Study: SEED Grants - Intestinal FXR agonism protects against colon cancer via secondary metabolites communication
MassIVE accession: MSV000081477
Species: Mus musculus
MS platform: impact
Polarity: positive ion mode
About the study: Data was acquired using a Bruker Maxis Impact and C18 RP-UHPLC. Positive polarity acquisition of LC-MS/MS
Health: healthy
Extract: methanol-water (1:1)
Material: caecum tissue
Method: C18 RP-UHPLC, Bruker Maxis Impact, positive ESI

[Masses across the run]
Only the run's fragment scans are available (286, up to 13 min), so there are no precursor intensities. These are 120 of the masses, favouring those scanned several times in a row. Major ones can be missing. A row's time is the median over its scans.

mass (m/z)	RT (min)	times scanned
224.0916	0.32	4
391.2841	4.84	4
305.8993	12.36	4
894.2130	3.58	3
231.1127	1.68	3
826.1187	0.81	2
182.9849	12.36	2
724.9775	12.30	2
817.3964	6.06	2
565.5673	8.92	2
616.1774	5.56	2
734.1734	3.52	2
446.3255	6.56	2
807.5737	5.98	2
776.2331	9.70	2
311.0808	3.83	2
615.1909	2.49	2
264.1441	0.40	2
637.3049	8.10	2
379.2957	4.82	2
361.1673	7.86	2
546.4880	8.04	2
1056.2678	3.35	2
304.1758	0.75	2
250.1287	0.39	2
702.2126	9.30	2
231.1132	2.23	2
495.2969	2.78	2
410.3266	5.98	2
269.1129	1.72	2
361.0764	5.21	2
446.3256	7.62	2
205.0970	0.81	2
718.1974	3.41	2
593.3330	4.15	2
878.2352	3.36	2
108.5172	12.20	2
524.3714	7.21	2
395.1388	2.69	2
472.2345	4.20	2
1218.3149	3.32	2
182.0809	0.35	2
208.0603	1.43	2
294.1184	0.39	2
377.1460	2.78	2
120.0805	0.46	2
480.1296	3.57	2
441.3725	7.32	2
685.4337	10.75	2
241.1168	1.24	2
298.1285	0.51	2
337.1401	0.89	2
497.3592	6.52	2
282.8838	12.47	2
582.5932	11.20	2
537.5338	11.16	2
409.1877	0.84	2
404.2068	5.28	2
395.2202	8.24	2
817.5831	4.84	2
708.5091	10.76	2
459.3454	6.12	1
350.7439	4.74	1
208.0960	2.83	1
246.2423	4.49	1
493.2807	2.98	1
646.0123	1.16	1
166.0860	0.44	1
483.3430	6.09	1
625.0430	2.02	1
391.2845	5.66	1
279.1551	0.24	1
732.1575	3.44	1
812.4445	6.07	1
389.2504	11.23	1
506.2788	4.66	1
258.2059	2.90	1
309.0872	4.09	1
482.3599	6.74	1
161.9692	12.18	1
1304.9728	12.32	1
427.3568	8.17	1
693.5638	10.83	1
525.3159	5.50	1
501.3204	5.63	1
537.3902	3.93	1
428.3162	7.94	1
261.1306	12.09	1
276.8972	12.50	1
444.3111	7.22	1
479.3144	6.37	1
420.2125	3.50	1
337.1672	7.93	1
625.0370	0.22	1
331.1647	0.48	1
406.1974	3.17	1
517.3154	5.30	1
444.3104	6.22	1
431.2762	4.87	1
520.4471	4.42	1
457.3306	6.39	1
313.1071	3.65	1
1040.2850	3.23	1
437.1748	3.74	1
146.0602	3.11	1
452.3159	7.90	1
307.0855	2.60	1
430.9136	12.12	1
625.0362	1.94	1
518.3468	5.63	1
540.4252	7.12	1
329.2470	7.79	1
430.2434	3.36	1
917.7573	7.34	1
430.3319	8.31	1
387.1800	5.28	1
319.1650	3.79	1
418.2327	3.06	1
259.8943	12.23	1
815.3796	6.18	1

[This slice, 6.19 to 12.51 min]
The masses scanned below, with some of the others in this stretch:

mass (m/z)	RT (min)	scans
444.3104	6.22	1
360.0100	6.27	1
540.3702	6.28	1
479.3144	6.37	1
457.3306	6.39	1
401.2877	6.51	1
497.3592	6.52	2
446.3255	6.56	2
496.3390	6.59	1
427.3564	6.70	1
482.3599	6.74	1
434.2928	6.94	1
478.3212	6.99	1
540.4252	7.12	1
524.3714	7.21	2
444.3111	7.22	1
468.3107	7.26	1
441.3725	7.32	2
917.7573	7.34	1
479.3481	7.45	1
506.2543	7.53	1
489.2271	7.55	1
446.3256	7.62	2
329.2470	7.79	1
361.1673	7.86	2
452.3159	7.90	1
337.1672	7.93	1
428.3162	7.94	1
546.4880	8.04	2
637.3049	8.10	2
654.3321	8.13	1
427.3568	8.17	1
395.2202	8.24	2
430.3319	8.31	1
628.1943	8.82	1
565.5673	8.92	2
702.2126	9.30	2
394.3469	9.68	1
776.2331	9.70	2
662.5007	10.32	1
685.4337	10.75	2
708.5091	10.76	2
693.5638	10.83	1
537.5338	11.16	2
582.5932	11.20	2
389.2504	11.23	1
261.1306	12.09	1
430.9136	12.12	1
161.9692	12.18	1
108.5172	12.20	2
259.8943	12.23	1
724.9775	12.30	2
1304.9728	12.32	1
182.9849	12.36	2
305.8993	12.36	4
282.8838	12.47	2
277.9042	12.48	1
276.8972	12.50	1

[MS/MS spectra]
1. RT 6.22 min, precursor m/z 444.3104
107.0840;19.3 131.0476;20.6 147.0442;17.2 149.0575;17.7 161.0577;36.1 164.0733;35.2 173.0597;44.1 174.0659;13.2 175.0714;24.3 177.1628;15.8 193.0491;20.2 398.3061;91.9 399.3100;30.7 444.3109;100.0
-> C27H42NO4+; most likely C27H41NO4 as [M+H]+. No structure assigned.
Fragment ions: 147.0442 = C9H7O2+ | 173.0597 = C11H9O2+ | 177.1628 = C13H21+ | 193.0491 = C10H9O4+ | 398.3061 = C26H40NO2+ (loss of CH2O2) | 444.3109 = precursor
Structure candidates for C27H41NO4 [M+H]+, most likely first: CCC=CCC=CCC=CCCCCCCCCNC(Cc1ccc(O)c(O)c1)C(=O)O (in silico): 19% | none of these: 81%

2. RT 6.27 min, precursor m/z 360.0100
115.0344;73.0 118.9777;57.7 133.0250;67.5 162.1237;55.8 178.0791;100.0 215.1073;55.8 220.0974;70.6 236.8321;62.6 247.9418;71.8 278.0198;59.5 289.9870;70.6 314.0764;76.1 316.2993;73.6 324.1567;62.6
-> Tentative composition C13H11N3NaO4S2+. This scan alone may not settle the call.

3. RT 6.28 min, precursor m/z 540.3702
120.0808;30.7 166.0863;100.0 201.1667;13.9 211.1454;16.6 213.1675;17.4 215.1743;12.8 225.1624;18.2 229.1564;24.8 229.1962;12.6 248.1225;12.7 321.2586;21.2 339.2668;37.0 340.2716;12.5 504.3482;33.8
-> Tentatively Phe-DCA, CC(CCC(=O)NC(Cc1ccccc1)C(=O)O)C1CCC2C3CCC4CC(O)CCC4(C)C3CC(O)C12C or a related isomer (C33H49NO5, [M+H]+). Likely class: Steroids and steroid derivatives.
Fragment ions: 120.0808 = C8H10N+ | 166.0863 = C9H12NO2+ | 225.1624 = C17H21+ | 321.2586 = C24H33+ | 339.2668 = C24H35O+ | 504.3482 = C33H46NO3+ (loss of 2 H2O)
Structure candidates for C33H49NO5 [M+H]+, most likely first: Phe-DCA, CC(CCC(=O)NC(Cc1ccccc1)C(=O)O)C1CCC2C3CCC4CC(O)CCC4(C)C3CC(O)C12C: 15% | Phenylalanine conjugated chenodeoxycholic acid, CC(CCC(=O)NC(Cc1ccccc1)C(=O)O)C1CCC2C3C(O)CC4CC(O)CCC4(C)C3CCC12C: 15% | none of these: 70%

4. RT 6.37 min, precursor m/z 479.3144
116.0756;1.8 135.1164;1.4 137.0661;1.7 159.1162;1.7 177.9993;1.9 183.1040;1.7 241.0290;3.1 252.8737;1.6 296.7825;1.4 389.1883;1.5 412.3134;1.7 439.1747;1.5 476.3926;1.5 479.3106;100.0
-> Tentative composition C29H44NaO4+. This scan alone may not settle the call.

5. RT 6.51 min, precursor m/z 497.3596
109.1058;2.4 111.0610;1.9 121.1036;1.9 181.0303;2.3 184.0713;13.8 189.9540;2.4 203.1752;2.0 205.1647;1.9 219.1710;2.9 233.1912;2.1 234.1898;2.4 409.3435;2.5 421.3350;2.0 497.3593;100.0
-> Unknown.

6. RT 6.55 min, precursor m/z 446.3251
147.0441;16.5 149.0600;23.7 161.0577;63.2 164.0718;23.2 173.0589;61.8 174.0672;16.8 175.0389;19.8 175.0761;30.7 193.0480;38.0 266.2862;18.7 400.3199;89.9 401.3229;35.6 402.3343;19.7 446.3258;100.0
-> The ion is C27H44NO4+. This scan alone may not settle the call.
Fragment ions: 147.0441 = C9H7O2+ | 149.0600 = C9H9O2+ | 173.0589 = C11H9O2+ | 174.0672 = C11H10O2+• | 175.0389 = C10H7O3+ | 193.0480 = C10H9O4+ | 400.3199 = C26H42NO2+ (loss of CH2O2) | 402.3343 = C26H44NO2+ (loss of CO2) | 446.3258 = precursor

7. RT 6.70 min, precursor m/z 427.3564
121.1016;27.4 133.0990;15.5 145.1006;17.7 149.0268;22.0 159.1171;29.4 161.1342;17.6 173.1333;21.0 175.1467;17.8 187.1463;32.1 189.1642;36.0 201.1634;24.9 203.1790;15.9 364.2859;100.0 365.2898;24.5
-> Tentative composition C29H47O2+. This scan alone may not settle the call.

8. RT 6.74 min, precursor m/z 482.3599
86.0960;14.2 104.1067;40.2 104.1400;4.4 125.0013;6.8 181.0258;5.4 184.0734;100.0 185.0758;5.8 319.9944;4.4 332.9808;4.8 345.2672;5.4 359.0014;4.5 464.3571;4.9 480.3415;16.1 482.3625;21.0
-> Probably LPC O-16:0, C24H52NO6P, as [M+H]+. This scan alone may not settle the call.
Fragment ions: 86.0960 = C5H12N+ | 104.1067 = C5H14NO+ | 181.0258 = C5H10O5P+ | 184.0734 = C5H15NO4P+ | 482.3625 = precursor

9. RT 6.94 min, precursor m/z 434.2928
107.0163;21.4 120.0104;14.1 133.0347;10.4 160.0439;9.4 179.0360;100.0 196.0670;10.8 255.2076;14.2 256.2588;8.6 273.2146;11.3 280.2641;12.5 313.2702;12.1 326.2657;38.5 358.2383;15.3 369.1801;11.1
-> C22H44NO5S+; most likely C22H43NO5S as [M+H]+. No structure assigned.

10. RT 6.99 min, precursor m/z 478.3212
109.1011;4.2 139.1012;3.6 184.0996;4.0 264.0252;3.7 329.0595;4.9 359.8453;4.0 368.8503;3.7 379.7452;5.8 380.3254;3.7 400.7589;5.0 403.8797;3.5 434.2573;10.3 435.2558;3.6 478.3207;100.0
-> Tentative composition C33H40N3+.

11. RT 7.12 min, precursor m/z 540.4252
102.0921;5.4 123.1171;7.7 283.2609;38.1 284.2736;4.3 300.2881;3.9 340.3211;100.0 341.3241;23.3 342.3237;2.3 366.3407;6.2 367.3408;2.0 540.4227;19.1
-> C31H58NO6+; most likely C31H57NO6 as [M+H]+. No structure assigned. Likely class: Fatty Acyls.
Fragment ions: 123.1171 = C9H15+ | 283.2609 = C18H35O2+ | 340.3211 = C21H42NO2+ | 540.4227 = precursor
Structure candidates for C31H57NO6 [M+H]+, most likely first: CCCCCCCCCCCCCCCC(=O)OCCN1C(C)(C)CC(OC(=O)CCC(=O)O)CC1(C)C (in silico): 23% | none of these: 77%

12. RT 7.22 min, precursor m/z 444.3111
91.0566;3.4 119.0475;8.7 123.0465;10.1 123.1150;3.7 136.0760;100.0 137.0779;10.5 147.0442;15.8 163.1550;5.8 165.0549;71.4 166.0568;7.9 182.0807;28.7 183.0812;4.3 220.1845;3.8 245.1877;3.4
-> Probably FA 18:2 amide of tyrosine, C27H41NO4, as [M+H]+. This scan alone may not settle the call.
Fragment ions: 136.0760 = C8H10NO+ | 147.0442 = C9H7O2+ | 165.0549 = C9H9O3+ | 182.0807 = C9H12NO3+

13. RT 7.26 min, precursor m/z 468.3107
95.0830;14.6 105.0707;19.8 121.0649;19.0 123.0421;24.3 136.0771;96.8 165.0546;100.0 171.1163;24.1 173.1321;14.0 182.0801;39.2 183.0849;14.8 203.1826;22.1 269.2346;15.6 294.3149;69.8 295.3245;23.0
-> Tentatively the lipid FA 20:4 amide of tyrosine (C29H41NO4, [M+H]+).

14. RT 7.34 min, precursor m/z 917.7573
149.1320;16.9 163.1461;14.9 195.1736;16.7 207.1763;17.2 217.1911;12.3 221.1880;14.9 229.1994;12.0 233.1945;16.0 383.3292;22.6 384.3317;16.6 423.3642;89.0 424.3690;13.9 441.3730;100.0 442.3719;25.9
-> Tentative composition C60H101O6+. This scan alone may not settle the call.

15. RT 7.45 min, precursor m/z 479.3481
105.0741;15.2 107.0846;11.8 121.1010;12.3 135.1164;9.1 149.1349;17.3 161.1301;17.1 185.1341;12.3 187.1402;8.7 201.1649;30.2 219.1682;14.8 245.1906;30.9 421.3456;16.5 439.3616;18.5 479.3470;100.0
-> Tentative composition C30H48NaO3+. This scan alone may not settle the call.

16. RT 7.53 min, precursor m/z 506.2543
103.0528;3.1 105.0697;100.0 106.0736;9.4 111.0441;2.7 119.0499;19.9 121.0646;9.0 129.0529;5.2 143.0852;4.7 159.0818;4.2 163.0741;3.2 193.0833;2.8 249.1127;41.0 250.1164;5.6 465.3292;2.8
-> Low-mass fragments fit 121.0646 C8H9O+, 105.0697 C8H9+.

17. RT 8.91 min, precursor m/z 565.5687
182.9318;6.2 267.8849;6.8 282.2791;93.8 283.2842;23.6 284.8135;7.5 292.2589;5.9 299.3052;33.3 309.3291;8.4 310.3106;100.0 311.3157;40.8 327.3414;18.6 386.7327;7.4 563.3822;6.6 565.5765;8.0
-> Tentatively N-[2-(hexadecanoylamino)ethyl]octadecanamide, CCCCCCCCCCCCCCCCCC(=O)NCCNC(=O)CCCCCCCCCCCCCCC or a related isomer (C36H72N2O2, [M+H]+). This scan alone may not settle the call.
Fragment ions: 282.2791 = C18H36NO+ | 299.3052 = C18H39N2O+ | 310.3106 = C20H40NO+

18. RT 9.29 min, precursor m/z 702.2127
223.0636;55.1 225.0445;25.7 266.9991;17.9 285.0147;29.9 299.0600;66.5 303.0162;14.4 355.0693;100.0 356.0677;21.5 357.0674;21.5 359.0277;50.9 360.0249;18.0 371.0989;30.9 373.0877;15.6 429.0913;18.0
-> Reads as siloxane background ion.

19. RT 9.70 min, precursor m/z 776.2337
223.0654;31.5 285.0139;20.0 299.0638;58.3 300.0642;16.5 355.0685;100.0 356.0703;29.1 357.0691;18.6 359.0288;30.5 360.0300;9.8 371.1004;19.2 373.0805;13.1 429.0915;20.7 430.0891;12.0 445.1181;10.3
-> Reads as siloxane background ion.

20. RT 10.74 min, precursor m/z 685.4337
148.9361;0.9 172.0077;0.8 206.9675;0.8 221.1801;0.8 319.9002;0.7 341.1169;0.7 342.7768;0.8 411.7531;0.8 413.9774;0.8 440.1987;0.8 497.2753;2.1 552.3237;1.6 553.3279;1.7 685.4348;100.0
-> Tentative composition C42H63NaO4P+. This scan alone may not settle the call.

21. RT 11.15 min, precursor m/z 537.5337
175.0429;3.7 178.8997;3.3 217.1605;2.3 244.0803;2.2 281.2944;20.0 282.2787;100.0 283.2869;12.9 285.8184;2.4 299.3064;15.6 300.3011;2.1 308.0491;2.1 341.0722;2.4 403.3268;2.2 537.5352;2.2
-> Tentatively N-[2-(hexadecanoylamino)ethyl]hexadecanamide, CCCCCCCCCCCCCCCC(=O)NCCNC(=O)CCCCCCCCCCCCCCC or a related isomer (C34H68N2O2, [M+H]+). Likely class: Fatty Acyls.
Fragment ions: 281.2944 = C18H37N2+ | 282.2787 = C18H36NO+ | 299.3064 = C18H39N2O+ | 537.5352 = precursor

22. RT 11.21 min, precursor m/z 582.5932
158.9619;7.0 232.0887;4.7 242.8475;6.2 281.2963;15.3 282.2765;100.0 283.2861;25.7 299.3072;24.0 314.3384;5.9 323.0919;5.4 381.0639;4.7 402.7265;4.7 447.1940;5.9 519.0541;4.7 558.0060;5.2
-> Tentative composition C36H76N3O2+. This scan alone may not settle the call.

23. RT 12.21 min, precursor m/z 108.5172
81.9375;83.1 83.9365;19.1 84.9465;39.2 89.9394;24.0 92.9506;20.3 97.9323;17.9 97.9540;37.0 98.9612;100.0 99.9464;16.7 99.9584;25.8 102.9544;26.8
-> Reads as inorganic or metal-containing ion.

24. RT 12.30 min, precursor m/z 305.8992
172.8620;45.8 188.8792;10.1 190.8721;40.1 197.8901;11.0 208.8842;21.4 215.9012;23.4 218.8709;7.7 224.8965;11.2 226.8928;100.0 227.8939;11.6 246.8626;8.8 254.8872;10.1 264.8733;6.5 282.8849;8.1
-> Reads as inorganic or metal-containing ion.

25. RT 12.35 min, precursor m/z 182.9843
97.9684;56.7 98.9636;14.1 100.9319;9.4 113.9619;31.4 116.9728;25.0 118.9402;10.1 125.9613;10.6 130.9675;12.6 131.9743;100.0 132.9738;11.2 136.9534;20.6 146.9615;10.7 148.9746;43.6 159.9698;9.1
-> Reads as inorganic or metal-containing ion.

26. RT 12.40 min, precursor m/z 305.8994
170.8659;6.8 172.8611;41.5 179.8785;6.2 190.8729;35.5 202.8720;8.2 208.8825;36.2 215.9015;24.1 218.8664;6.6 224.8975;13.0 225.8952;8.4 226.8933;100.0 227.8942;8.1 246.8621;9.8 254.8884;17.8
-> Reads as inorganic or metal-containing ion.

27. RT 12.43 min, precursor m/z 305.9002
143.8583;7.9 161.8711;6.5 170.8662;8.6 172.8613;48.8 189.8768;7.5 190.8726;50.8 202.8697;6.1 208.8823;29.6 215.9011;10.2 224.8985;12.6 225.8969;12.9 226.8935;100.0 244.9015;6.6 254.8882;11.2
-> Reads as inorganic or metal-containing ion.

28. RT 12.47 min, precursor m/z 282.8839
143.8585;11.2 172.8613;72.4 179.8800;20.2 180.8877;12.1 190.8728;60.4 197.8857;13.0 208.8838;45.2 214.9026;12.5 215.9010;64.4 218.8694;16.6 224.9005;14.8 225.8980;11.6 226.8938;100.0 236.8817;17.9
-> Reads as inorganic or metal-containing ion.

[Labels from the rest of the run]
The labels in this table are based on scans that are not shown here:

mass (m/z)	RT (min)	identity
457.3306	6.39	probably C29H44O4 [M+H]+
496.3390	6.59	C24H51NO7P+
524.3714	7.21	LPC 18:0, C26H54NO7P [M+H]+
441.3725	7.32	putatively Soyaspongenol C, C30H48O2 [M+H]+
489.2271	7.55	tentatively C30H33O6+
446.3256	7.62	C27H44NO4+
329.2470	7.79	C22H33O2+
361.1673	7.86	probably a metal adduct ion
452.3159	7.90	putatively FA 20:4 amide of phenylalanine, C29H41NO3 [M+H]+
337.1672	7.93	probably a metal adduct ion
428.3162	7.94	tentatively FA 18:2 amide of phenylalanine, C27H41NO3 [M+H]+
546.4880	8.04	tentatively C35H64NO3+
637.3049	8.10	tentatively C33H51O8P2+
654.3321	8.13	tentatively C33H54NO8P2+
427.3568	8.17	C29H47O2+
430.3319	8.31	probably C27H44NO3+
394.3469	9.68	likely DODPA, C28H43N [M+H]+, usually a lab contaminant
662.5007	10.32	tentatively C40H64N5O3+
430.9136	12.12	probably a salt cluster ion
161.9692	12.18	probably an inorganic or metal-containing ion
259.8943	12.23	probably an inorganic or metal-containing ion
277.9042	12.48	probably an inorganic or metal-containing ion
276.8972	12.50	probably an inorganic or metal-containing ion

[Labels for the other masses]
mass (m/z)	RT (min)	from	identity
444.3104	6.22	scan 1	probably C27H41NO4 [M+H]+
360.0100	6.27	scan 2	tentatively C13H11N3NaO4S2+
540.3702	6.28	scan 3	tentatively Phe-DCA or an isomer, C33H49NO5 [M+H]+
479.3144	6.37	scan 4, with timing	probably [M+Na]+ of the molecule that gives 457.3306 (C29H44O4)
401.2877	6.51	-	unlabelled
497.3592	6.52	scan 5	unlabelled
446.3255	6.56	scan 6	probably C27H44NO4+
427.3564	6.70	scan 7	tentatively C29H47O2+
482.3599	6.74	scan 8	likely LPC O-16:0, C24H52NO6P [M+H]+
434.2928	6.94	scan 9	probably C22H43NO5S [M+H]+
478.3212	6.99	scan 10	tentatively C33H40N3+
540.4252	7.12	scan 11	probably C31H57NO6 [M+H]+
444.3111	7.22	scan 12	likely FA 18:2 amide of tyrosine, C27H41NO4 [M+H]+
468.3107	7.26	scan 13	tentatively FA 20:4 amide of tyrosine, C29H41NO4 [M+H]+
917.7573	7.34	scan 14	tentatively C60H101O6+
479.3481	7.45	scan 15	tentatively C30H48NaO3+
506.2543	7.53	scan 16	unlabelled
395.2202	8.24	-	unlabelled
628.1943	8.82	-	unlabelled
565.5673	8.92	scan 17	tentatively N-[2-(hexadecanoylamino)ethyl]octadecanamide or an isomer, C36H72N2O2 [M+H]+, usually a lab contaminant
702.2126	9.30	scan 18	probably a siloxane background ion
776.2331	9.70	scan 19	probably a siloxane background ion
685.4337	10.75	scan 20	tentatively C42H63NaO4P+
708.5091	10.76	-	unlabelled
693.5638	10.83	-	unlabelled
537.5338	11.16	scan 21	tentatively N-[2-(hexadecanoylamino)ethyl]hexadecanamide or an isomer, C34H68N2O2 [M+H]+, usually a lab contaminant
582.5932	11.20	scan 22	tentatively C36H76N3O2+
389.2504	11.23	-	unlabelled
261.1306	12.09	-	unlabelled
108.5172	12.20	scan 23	probably an inorganic or metal-containing ion
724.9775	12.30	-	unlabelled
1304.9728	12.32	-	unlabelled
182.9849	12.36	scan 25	probably an inorganic or metal-containing ion
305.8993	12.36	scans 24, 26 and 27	probably an inorganic or metal-containing ion
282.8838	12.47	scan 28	probably an inorganic or metal-containing ion

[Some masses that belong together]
- At 6.39 min, 2 masses probably come from one molecule, C29H44O4: 457.3306 [M+H]+ and 479.3144 [M+Na]+.